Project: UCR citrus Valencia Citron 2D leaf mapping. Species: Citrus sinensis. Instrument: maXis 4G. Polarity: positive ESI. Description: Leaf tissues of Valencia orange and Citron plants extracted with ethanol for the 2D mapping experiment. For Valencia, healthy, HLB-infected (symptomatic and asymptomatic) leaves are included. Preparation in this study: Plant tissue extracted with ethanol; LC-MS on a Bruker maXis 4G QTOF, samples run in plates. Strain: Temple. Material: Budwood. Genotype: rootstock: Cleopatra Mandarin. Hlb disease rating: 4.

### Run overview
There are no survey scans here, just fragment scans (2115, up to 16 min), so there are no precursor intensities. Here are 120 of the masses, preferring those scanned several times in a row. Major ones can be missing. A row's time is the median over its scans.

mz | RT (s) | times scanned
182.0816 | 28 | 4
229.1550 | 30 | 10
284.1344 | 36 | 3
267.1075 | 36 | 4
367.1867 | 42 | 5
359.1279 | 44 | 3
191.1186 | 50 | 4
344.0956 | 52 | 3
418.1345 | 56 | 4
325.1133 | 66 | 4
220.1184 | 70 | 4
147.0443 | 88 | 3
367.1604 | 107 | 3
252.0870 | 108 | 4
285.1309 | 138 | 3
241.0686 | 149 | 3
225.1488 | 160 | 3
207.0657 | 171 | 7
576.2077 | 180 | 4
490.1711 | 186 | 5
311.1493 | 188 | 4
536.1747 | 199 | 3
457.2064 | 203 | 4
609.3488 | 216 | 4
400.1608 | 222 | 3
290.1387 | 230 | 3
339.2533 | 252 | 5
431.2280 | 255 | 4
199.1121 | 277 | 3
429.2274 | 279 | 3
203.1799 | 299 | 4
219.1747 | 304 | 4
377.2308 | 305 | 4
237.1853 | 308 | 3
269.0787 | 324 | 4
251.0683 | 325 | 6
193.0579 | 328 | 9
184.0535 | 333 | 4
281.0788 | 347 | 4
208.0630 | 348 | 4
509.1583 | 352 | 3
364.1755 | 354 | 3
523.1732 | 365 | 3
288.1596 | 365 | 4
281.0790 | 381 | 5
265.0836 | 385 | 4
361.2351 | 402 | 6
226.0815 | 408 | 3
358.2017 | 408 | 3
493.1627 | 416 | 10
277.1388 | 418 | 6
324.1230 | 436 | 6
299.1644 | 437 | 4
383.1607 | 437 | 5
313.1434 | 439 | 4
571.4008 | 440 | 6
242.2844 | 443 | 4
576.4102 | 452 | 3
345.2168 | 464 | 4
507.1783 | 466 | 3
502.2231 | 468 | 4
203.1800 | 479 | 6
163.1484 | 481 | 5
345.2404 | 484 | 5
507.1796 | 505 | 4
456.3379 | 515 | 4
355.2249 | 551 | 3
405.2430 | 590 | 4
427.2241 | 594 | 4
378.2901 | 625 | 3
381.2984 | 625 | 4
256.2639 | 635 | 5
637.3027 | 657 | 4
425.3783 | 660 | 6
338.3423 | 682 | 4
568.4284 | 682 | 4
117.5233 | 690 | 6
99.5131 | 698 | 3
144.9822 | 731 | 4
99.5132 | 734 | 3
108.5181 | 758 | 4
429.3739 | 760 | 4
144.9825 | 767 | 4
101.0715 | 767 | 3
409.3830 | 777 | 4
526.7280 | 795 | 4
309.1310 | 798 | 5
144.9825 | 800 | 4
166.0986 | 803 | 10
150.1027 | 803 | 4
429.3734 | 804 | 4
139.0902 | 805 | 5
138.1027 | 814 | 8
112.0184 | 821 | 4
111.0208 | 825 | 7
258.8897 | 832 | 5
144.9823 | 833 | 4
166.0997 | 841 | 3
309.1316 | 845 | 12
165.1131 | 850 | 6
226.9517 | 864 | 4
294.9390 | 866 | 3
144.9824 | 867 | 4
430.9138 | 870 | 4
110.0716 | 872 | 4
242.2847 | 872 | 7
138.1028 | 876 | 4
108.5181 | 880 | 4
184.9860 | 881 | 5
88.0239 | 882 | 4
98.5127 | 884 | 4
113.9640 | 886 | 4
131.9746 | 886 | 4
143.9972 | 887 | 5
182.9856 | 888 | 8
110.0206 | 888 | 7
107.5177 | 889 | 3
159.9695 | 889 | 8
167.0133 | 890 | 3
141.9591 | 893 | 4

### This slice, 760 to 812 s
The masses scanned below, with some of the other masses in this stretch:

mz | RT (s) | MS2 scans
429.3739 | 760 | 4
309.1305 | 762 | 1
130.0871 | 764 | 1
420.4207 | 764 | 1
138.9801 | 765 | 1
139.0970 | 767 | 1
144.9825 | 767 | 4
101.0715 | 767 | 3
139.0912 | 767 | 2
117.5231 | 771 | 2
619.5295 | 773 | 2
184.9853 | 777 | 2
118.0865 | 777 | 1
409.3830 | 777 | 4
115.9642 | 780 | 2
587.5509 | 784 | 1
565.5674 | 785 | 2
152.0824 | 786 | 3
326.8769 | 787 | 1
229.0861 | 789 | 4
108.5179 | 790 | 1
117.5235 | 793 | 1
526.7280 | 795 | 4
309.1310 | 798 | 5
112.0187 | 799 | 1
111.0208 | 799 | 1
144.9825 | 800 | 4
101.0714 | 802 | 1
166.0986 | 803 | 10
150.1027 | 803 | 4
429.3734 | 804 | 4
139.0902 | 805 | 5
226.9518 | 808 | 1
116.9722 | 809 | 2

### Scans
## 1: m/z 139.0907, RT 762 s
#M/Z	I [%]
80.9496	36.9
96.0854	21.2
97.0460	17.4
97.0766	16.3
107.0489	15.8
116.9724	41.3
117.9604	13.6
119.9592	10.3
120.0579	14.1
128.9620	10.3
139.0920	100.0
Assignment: Neutral losses: HNCO to 96.0854.

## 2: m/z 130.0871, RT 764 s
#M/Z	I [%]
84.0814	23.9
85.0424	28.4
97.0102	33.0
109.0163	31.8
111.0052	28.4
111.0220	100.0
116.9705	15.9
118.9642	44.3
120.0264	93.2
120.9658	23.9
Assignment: Tentative composition C6H12NO2+. This scan alone may not settle the call. Much of the strong signal is not assigned to this ion.

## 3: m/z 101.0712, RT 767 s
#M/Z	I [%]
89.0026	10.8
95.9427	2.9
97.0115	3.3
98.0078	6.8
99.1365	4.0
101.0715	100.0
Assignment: Tentative composition C4H9N2O+.

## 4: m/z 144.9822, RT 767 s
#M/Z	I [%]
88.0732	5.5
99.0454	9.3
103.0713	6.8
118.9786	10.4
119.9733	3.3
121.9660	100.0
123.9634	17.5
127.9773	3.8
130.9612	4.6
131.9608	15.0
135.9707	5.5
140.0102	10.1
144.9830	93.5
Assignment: Likely inorganic or metal-containing ion. Confidence 0.80.

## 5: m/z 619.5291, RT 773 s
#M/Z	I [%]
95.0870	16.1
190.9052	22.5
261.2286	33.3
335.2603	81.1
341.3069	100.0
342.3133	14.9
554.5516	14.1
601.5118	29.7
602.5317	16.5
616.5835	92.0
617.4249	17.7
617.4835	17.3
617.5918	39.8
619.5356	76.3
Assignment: No confident match or formula.

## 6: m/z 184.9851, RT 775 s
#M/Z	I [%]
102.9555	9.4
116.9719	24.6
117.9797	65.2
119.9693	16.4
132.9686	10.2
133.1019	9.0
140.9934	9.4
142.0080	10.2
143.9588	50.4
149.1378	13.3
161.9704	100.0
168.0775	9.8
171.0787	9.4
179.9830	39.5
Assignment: Likely inorganic or metal-containing ion. Confidence 0.80.

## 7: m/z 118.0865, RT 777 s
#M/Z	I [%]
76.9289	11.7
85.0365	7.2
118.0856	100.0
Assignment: Tentative composition C5H12NO2+. This scan alone may not settle the call.

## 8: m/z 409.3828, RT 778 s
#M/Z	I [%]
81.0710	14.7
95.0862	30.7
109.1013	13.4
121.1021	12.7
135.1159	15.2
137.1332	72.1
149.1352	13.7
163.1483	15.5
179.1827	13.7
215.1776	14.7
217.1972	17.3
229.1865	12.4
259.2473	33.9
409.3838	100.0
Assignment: Tentative composition C30H49+.

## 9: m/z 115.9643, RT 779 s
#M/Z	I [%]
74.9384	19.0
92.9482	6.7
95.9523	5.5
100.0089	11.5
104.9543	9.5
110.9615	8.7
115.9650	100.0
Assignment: Likely inorganic or metal-containing ion. This scan alone may not settle the call. Confidence 0.78.

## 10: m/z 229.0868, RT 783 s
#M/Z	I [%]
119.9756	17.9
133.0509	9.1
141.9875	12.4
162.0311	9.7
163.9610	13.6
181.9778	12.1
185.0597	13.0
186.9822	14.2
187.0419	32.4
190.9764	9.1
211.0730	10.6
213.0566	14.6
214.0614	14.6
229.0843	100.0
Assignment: Unassigned.

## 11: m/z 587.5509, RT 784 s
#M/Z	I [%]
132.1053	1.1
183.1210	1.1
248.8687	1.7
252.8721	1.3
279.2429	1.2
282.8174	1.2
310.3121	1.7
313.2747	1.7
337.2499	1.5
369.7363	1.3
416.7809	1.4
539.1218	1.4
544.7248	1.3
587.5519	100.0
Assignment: Ion formula C36H72N2NaO2+; adduct and structure open. This ion alone may not settle the call.

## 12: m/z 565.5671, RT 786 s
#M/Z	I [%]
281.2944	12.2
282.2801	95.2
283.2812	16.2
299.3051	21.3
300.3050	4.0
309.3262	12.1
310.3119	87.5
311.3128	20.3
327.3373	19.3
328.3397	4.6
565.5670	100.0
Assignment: Likely N-[2-(hexadecanoylamino)ethyl]octadecanamide, CCCCCCCCCCCCCCCCCC(=O)NCCNC(=O)CCCCCCCCCCCCCCC or a close isomer (C36H72N2O2, [M+H]+). This scan alone may not settle the call. Confidence 0.74.

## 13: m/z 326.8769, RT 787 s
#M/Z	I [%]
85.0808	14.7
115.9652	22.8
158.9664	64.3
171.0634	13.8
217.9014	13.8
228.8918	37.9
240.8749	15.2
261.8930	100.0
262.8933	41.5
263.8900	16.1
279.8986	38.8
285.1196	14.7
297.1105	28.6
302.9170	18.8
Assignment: Likely inorganic or metal-containing ion. Confidence 0.65.

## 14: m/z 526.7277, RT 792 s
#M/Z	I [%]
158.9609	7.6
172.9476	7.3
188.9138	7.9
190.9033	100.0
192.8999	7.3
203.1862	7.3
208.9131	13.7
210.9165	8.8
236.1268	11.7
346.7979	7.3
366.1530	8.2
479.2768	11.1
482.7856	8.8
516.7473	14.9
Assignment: Likely inorganic or metal-containing ion. Confidence 0.65.

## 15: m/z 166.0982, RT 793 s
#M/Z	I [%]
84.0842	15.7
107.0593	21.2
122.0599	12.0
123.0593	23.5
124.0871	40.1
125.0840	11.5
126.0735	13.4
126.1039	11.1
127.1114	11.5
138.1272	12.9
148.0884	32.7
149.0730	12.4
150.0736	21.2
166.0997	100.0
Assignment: Neutral losses: H2O to 148.0884, C2H2O to 124.0871. Low-mass fragments fit 124.0871 C6H10N3+.

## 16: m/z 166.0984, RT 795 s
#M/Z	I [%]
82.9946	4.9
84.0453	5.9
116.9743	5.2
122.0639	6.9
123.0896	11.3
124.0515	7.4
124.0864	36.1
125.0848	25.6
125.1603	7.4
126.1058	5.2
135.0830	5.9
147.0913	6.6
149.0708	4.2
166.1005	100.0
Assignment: Neutral losses: C3H6 to 124.0515. Low-mass fragments fit 84.0453 C4H6NO+.

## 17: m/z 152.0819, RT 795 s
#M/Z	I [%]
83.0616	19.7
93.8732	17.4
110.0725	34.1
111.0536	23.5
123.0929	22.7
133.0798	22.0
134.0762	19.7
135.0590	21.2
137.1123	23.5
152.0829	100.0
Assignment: Tentative composition C7H10N3O+.

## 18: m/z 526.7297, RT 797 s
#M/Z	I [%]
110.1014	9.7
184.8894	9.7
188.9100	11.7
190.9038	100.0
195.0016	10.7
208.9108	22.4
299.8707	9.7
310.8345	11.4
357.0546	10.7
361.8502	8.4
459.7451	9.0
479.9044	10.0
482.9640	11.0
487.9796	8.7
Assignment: Likely inorganic or metal-containing ion. Confidence 0.65.

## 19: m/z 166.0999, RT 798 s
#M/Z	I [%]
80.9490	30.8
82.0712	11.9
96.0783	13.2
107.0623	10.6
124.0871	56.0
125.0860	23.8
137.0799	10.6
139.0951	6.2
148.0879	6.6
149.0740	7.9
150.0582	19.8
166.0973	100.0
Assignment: Neutral losses: NH3 to 149.0740.

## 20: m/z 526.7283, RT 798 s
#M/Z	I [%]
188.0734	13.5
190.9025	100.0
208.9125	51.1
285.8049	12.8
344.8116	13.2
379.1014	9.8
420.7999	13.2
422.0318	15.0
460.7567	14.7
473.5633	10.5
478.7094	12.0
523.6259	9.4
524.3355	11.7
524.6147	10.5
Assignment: Likely inorganic or metal-containing ion. Confidence 0.65.

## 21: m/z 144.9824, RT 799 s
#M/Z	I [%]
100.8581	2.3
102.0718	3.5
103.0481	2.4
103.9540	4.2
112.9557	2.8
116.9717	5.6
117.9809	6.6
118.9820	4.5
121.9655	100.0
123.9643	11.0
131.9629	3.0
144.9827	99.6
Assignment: Likely inorganic or metal-containing ion. Confidence 0.80.

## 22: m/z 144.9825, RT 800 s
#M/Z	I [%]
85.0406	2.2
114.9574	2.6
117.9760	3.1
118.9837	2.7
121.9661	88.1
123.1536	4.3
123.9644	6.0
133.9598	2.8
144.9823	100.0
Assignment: Likely inorganic or metal-containing ion. Confidence 0.80.

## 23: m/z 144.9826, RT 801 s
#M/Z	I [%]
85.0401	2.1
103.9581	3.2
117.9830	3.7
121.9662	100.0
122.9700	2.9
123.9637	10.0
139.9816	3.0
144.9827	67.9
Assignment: Likely inorganic or metal-containing ion. Confidence 0.80.

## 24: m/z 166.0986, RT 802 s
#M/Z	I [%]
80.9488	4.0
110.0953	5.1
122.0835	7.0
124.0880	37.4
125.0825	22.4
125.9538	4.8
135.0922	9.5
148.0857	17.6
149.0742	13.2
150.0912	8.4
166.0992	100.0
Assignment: Tentative composition C8H12N3O+. This scan alone may not settle the call.

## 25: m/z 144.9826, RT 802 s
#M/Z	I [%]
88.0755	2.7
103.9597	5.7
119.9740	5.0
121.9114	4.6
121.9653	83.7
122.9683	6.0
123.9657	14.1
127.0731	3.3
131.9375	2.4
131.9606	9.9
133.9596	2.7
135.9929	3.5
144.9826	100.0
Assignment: Likely inorganic or metal-containing ion. Confidence 0.80.

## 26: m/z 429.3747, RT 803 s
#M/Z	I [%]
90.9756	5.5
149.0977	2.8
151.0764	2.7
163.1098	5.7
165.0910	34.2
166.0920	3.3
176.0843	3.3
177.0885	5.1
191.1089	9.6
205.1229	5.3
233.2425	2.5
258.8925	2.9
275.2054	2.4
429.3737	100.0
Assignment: Ion formula C29H49O2+; adduct and structure open. Confidence 0.96.

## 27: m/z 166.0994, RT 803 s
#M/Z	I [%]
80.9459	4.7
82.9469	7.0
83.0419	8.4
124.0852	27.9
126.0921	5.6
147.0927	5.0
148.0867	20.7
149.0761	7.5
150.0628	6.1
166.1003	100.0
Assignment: Unassigned.

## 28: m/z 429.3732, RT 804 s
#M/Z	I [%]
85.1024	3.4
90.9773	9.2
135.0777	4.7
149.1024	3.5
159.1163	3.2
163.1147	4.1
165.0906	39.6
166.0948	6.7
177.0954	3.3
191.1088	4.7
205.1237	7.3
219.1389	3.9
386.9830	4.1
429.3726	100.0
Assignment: Ion formula C29H49O2+; adduct and structure open. Confidence 0.98.

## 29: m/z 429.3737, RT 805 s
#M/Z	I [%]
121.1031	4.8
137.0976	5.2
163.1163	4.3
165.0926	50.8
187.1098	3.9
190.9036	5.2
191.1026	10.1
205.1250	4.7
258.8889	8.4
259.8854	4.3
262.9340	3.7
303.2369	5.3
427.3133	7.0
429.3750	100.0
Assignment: Ion formula C29H49O2+; adduct and structure open.

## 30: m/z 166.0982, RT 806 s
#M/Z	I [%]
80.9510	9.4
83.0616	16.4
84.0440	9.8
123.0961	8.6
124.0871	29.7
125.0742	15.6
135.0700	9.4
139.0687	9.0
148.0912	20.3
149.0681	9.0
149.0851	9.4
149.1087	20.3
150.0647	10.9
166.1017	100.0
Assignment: Neutral losses: C2H2O to 124.0871. Low-mass fragments fit 124.0871 C6H10N3+, 84.0440 C4H6NO+.

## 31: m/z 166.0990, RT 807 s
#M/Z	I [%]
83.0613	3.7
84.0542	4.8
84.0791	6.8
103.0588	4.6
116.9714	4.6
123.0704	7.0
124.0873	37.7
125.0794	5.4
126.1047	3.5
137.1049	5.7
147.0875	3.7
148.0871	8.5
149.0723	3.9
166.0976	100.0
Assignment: Neutral losses: NH3 to 149.0723. Low-mass fragments fit 148.0871 C8H10N3+, 124.0873 C6H10N3+, 83.0613 C4H7N2+.

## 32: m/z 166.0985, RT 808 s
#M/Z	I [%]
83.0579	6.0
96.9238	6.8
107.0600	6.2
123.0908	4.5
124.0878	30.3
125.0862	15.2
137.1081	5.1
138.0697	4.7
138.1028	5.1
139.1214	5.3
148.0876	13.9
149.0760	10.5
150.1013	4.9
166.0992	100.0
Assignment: Ion formula C8H12N3O+; adduct and structure open. This scan alone may not settle the call.

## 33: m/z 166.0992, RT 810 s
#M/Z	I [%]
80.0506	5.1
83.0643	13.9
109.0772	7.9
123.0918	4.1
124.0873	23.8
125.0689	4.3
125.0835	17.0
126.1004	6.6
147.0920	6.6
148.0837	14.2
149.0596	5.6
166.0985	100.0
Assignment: Low-mass fragments fit 124.0873 C6H10N3+, 123.0918 C7H11N2+.

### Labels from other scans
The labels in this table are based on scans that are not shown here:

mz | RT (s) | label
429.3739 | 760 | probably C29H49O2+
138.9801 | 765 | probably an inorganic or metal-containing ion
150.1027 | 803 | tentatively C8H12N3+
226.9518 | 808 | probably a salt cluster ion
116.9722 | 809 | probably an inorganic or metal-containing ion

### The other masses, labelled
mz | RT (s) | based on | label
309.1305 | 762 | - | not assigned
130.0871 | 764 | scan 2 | tentatively C6H12NO2+ (the spectrum may be mixed)
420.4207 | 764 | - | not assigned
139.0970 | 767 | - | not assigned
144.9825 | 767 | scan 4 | probably an inorganic or metal-containing ion
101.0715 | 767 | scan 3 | tentatively C4H9N2O+
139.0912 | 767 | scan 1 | not assigned
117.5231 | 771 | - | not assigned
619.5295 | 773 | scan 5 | not assigned
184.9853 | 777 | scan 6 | probably an inorganic or metal-containing ion
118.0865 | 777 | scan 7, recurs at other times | tentatively C5H12NO2+ (perhaps background, or a peak's tail)
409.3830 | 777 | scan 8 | tentatively C30H49+
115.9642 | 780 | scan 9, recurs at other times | probably an inorganic or metal-containing ion (perhaps background, or a peak's tail)
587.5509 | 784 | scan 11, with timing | probably [M+Na]+ of the molecule that gives 565.5674 (likely N-[2-(hexadecanoylamino)ethyl]octadecanamide or an isomer), usually a lab contaminant
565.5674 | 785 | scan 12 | likely N-[2-(hexadecanoylamino)ethyl]octadecanamide or an isomer, C36H72N2O2 [M+H]+, usually a lab contaminant
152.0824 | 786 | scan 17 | tentatively C7H10N3O+
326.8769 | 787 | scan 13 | probably an inorganic or metal-containing ion
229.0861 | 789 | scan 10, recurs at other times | not assigned (perhaps background, or a peak's tail)
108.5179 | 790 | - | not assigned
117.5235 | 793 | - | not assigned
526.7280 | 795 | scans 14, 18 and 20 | probably an inorganic or metal-containing ion
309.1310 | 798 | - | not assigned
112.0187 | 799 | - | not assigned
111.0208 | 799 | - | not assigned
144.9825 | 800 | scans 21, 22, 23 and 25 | probably an inorganic or metal-containing ion
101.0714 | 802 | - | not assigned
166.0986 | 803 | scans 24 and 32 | tentatively C8H12N3O+
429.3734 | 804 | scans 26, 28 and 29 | C29H49O2+
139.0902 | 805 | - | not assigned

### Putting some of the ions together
- At 785 s, 2 masses probably come from one molecule, likely N-[2-(hexadecanoylamino)ethyl]octadecanamide or an isomer (C36H72N2O2), usually a lab contaminant: 565.5674 [M+H]+ and 587.5509 [M+Na]+.